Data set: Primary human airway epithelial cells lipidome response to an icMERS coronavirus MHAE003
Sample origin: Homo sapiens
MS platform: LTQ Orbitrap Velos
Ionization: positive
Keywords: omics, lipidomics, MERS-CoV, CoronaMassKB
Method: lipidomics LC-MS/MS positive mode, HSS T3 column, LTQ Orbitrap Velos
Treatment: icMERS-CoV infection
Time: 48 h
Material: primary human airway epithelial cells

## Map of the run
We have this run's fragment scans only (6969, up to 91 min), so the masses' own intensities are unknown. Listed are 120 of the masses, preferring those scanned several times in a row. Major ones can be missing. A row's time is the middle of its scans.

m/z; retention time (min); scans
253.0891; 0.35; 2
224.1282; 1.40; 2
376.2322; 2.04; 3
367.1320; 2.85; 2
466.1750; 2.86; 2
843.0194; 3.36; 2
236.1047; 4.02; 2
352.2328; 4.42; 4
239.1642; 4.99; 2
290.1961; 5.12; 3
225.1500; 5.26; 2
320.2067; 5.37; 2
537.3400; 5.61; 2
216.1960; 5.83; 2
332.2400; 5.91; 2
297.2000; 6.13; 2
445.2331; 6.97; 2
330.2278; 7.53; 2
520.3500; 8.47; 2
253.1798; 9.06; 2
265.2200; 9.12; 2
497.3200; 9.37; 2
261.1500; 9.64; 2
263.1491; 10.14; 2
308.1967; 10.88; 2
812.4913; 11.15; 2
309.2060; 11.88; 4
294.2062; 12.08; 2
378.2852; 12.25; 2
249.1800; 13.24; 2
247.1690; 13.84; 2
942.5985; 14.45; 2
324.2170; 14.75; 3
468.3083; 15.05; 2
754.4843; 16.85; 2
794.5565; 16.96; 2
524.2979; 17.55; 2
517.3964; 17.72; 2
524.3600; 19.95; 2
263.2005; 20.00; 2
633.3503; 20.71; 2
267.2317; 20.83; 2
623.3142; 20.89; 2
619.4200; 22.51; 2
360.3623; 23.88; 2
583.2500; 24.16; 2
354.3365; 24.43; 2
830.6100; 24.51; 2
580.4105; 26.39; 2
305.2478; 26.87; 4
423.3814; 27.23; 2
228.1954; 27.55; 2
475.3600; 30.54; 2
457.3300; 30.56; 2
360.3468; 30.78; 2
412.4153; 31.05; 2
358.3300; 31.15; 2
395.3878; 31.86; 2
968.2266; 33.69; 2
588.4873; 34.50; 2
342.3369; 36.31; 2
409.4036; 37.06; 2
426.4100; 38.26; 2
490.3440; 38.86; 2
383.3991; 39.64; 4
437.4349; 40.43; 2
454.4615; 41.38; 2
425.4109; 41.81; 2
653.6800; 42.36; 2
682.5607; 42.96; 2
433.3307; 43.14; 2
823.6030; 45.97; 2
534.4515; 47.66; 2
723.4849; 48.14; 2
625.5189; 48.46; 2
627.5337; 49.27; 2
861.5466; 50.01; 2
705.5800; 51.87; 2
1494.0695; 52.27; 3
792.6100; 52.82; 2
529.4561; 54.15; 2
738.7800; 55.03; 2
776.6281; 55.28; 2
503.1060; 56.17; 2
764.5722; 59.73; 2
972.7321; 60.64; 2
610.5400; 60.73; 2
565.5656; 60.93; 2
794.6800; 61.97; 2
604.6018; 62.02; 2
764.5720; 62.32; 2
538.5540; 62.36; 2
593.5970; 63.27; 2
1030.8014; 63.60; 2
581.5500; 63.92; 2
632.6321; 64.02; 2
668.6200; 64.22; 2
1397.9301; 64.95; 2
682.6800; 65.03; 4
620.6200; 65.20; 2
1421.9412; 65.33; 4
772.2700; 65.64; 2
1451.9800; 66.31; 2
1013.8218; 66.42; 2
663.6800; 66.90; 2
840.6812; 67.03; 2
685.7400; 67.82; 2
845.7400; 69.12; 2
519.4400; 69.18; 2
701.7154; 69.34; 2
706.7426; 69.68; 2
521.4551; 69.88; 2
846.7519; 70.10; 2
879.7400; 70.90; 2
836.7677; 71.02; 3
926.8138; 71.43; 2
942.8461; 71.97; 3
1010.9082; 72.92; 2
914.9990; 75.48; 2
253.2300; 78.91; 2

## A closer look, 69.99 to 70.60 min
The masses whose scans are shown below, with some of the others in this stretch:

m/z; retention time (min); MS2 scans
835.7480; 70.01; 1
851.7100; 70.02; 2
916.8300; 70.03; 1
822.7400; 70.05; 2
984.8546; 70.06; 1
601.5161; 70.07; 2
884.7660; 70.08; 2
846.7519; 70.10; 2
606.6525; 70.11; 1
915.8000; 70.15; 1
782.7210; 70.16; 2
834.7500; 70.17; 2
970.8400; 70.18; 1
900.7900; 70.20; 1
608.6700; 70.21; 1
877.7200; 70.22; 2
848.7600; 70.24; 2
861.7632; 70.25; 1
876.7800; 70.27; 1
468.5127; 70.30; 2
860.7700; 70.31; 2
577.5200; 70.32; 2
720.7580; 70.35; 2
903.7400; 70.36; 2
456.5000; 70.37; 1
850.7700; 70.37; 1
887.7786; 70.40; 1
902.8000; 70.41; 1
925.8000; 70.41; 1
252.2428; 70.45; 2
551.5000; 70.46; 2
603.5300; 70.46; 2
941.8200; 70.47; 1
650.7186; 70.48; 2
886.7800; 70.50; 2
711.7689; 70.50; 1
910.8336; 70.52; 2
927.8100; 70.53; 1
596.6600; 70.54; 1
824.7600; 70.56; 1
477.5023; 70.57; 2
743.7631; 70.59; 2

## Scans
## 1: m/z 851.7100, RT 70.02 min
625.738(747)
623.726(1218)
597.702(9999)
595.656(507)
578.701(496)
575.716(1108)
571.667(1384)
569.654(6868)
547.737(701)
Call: Ion formula C53H96NaO6+; adduct and structure open. A better scan would help confirm this.

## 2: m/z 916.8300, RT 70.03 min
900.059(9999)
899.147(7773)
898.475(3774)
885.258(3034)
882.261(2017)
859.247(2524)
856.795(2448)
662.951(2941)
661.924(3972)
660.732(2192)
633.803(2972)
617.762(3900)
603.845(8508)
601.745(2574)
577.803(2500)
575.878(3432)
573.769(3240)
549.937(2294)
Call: Tentative composition C58H110NO6+.

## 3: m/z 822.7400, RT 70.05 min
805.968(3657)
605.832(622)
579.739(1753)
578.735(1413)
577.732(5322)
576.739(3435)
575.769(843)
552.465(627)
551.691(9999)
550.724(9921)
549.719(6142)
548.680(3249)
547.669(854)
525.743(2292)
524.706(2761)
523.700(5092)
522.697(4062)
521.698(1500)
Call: Tentative composition C51H98NO6+. The selected precursor is its M+2 isotope peak.

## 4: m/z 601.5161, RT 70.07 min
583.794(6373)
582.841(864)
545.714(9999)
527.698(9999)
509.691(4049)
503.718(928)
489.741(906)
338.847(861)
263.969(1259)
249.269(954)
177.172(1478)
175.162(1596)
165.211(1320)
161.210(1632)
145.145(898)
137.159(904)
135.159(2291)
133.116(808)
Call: Reads as inorganic or metal-containing ion.

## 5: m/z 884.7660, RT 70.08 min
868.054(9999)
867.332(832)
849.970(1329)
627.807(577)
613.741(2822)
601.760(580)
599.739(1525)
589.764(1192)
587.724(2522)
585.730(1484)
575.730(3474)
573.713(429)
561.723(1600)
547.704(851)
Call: Tentative composition C56H102NO6+.

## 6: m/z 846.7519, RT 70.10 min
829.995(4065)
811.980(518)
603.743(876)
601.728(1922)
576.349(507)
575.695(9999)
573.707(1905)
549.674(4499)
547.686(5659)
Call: Ion formula C53H100NO6+; adduct and structure open. A better scan would help confirm this.

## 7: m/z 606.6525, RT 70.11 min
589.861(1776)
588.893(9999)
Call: Reads as inorganic or metal-containing ion.

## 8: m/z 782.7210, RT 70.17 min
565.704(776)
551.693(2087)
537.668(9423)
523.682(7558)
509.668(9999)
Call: Tentative composition C48H96NO6+.

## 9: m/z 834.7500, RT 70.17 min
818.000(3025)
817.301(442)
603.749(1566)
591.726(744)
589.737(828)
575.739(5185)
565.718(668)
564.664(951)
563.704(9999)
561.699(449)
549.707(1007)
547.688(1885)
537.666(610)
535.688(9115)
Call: Ion formula C52H100NO6+; adduct and structure open. A better scan would help confirm this.

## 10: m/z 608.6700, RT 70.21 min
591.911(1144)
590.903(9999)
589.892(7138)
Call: Tentative composition C41H86NO+. A better scan would help confirm this.

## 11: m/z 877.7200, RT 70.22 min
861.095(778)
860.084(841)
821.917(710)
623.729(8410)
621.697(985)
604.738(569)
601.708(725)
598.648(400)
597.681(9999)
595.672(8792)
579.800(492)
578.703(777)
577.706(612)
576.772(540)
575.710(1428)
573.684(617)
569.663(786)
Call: Ion formula C55H98NaO6+; adduct and structure open. A better scan would help confirm this.

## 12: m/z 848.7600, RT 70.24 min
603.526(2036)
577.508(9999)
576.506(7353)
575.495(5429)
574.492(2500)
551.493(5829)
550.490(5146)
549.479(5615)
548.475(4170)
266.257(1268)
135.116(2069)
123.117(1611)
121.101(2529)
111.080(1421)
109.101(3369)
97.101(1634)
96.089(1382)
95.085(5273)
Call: Tentative composition C53H100NO6+. The selected precursor is its M+2 isotope peak.

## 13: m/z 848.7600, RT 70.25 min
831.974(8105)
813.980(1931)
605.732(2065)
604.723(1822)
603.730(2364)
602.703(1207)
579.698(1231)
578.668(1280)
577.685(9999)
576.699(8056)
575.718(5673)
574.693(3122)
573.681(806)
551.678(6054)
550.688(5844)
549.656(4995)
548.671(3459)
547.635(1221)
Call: Ion formula C53H100NO6+; adduct and structure open. The selected precursor is its M+2 isotope peak.

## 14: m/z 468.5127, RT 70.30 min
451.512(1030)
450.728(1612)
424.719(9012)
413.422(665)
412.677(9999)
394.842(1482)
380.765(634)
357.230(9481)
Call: Reads as inorganic or metal-containing ion.

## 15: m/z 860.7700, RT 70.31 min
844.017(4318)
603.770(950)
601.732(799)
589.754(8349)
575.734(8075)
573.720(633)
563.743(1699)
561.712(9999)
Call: Ion formula C54H102NO6+; adduct and structure open. A better scan would help confirm this.

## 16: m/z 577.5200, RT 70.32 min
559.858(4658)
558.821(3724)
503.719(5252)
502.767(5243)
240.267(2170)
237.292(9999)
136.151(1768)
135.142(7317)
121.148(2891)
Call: Ion formula C37H69O4+; adduct and structure open. A better scan would help confirm this.

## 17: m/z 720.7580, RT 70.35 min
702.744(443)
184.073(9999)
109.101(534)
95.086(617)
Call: By mass alone: 109.101 C8H13+, 95.086 C7H11+.

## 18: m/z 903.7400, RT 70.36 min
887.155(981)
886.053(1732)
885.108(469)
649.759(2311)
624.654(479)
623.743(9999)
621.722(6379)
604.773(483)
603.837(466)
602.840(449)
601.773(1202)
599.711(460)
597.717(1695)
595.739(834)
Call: Ion formula C57H100NaO6+; adduct and structure open. A better scan would help confirm this.

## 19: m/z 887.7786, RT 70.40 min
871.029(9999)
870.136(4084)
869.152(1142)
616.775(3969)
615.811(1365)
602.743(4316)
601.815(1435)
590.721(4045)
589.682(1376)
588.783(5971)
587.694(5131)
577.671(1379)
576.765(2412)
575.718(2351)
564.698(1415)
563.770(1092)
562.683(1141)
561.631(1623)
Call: Tentative composition C55H103N2O6+. This ion alone may not settle the call.

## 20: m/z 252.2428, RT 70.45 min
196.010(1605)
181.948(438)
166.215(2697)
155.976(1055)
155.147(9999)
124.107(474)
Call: Ion formula C15H30N3+; adduct and structure open. A better scan would help confirm this. Much of the strong signal is not assigned to this ion.

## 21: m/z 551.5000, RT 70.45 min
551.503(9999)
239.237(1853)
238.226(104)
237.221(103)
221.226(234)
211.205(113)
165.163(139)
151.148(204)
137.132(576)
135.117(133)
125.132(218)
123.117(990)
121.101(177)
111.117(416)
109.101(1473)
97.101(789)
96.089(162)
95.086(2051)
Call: Ion formula C35H67O4+; adduct and structure open. Class: Glycerolipids.
Fragment ions: 551.503 = precursor; 239.237 = C16H31O+; 237.221 = C16H29O+; 221.226 = C16H29+; 211.205 = C14H27O+; 165.163 = C12H21+; 151.148 = C11H19+; 137.132 = C10H17+; 135.117 = C10H15+; 125.132 = C9H17+; 123.117 = C9H15+; 121.101 = C9H13+; 111.117 = C8H15+; 109.101 = C8H13+; 97.101 = C7H13+; 95.086 = C7H11+

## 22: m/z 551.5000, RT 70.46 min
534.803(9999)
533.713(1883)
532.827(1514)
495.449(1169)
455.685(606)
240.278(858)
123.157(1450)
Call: Reads as inorganic or metal-containing ion.

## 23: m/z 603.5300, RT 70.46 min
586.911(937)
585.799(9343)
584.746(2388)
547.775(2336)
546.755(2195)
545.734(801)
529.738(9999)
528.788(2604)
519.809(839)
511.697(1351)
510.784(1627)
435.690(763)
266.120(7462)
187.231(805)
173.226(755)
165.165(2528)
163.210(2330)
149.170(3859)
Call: Reads as inorganic or metal-containing ion.

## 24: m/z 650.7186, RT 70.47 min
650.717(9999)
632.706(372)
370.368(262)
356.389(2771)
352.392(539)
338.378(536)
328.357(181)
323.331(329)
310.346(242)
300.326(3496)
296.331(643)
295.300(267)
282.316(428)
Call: Tentative formulas, best first: C44H92NO+, score 0.60. The first would be C44H91NO as [M+H]+. Under C44H92NO+: peaks explained: 632.706 C44H90N+, 356.389 C23H50NO+, 352.392 C24H50N+, 338.378 C23H48N+, 328.357 C21H46NO+, 323.331 C22H43O+, 310.346 C21H44N+, 300.326 C19H42NO+, 296.331 C20H42N+, 295.300 C20H39O+, 282.316 C19H40N+.

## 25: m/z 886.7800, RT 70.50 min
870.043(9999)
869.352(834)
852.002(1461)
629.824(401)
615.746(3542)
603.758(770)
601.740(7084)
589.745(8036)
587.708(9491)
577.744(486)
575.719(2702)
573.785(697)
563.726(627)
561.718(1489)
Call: Tentative composition C56H104NO6+. A better scan would help confirm this.

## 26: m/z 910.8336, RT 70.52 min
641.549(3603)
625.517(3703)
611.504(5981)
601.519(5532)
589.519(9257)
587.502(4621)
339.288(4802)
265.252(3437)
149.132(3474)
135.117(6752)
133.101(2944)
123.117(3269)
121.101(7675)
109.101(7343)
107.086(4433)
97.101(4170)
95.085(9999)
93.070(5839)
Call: By mass alone: 149.132 C11H17+, 135.117 C10H15+, 133.101 C10H13+, 123.117 C9H15+, 121.101 C9H13+, 109.101 C8H13+, 107.086 C8H11+, 97.101 C7H13+, 95.085 C7H11+, 93.070 C7H9+.

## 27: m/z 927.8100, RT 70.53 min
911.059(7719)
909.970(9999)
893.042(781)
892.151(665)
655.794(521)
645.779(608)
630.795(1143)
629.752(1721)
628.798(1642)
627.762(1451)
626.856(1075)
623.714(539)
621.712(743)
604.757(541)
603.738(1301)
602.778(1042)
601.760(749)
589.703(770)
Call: Ion formula C58H107N2O6+; adduct and structure open. This ion alone may not settle the call. Much of the strong signal is not assigned to this ion.

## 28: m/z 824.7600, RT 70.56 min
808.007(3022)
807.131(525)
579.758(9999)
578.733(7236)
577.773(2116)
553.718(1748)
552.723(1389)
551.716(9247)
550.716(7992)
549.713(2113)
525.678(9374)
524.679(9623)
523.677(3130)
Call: Tentative composition C51H100NO6+. The selected precursor is its M+2 isotope peak.

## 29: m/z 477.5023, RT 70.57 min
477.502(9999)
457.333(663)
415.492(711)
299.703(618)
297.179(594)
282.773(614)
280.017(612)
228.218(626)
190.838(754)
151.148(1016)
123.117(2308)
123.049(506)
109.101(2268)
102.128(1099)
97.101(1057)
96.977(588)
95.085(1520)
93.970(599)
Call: By mass alone: 151.148 C11H19+, 123.117 C9H15+, 109.101 C8H13+, 102.128 C6H16N+, 97.101 C7H13+, 95.085 C7H11+.

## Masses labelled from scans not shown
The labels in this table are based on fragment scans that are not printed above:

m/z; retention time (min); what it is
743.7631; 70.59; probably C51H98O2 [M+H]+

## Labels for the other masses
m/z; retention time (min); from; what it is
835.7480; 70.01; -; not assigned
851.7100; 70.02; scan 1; probably C53H96NaO6+
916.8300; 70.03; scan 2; tentatively C58H110NO6+
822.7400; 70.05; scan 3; perhaps an isotope peak of C51H98NO6+
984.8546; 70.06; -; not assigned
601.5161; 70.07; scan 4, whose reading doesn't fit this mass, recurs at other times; not assigned (perhaps background, or a peak's tail)
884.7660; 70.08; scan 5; tentatively C56H102NO6+
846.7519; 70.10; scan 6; probably C53H100NO6+
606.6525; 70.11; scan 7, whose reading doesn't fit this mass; not assigned
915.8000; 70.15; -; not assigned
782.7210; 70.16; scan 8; tentatively C48H96NO6+
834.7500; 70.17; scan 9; probably C52H100NO6+
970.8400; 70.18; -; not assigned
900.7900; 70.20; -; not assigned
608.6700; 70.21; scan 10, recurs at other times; tentatively C41H86NO+ (perhaps background, or a peak's tail)
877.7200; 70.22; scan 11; probably C55H98NaO6+
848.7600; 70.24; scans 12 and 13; perhaps an isotope peak of C53H100NO6+
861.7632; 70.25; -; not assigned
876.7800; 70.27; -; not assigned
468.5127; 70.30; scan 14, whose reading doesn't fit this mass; not assigned
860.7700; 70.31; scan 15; probably C54H102NO6+
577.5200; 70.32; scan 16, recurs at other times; probably C37H69O4+ (perhaps background, or a peak's tail)
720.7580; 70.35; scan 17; not assigned
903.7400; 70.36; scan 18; probably C57H100NaO6+
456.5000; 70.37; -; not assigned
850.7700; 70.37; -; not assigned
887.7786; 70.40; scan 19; tentatively C55H103N2O6+
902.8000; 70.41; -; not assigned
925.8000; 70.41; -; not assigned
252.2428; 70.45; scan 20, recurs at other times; probably C15H30N3+ (the spectrum may be mixed) (perhaps background, or a peak's tail)
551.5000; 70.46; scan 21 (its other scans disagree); C35H67O4+
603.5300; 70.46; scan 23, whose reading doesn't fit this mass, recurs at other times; not assigned (perhaps background, or a peak's tail)
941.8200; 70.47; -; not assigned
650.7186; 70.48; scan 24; not assigned
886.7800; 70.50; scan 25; tentatively C56H104NO6+
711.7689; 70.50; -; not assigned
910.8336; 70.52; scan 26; not assigned
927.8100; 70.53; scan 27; probably C58H107N2O6+ (the spectrum may be mixed)
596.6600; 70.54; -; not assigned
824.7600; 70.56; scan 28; perhaps an isotope peak of C51H100NO6+
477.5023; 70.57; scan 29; not assigned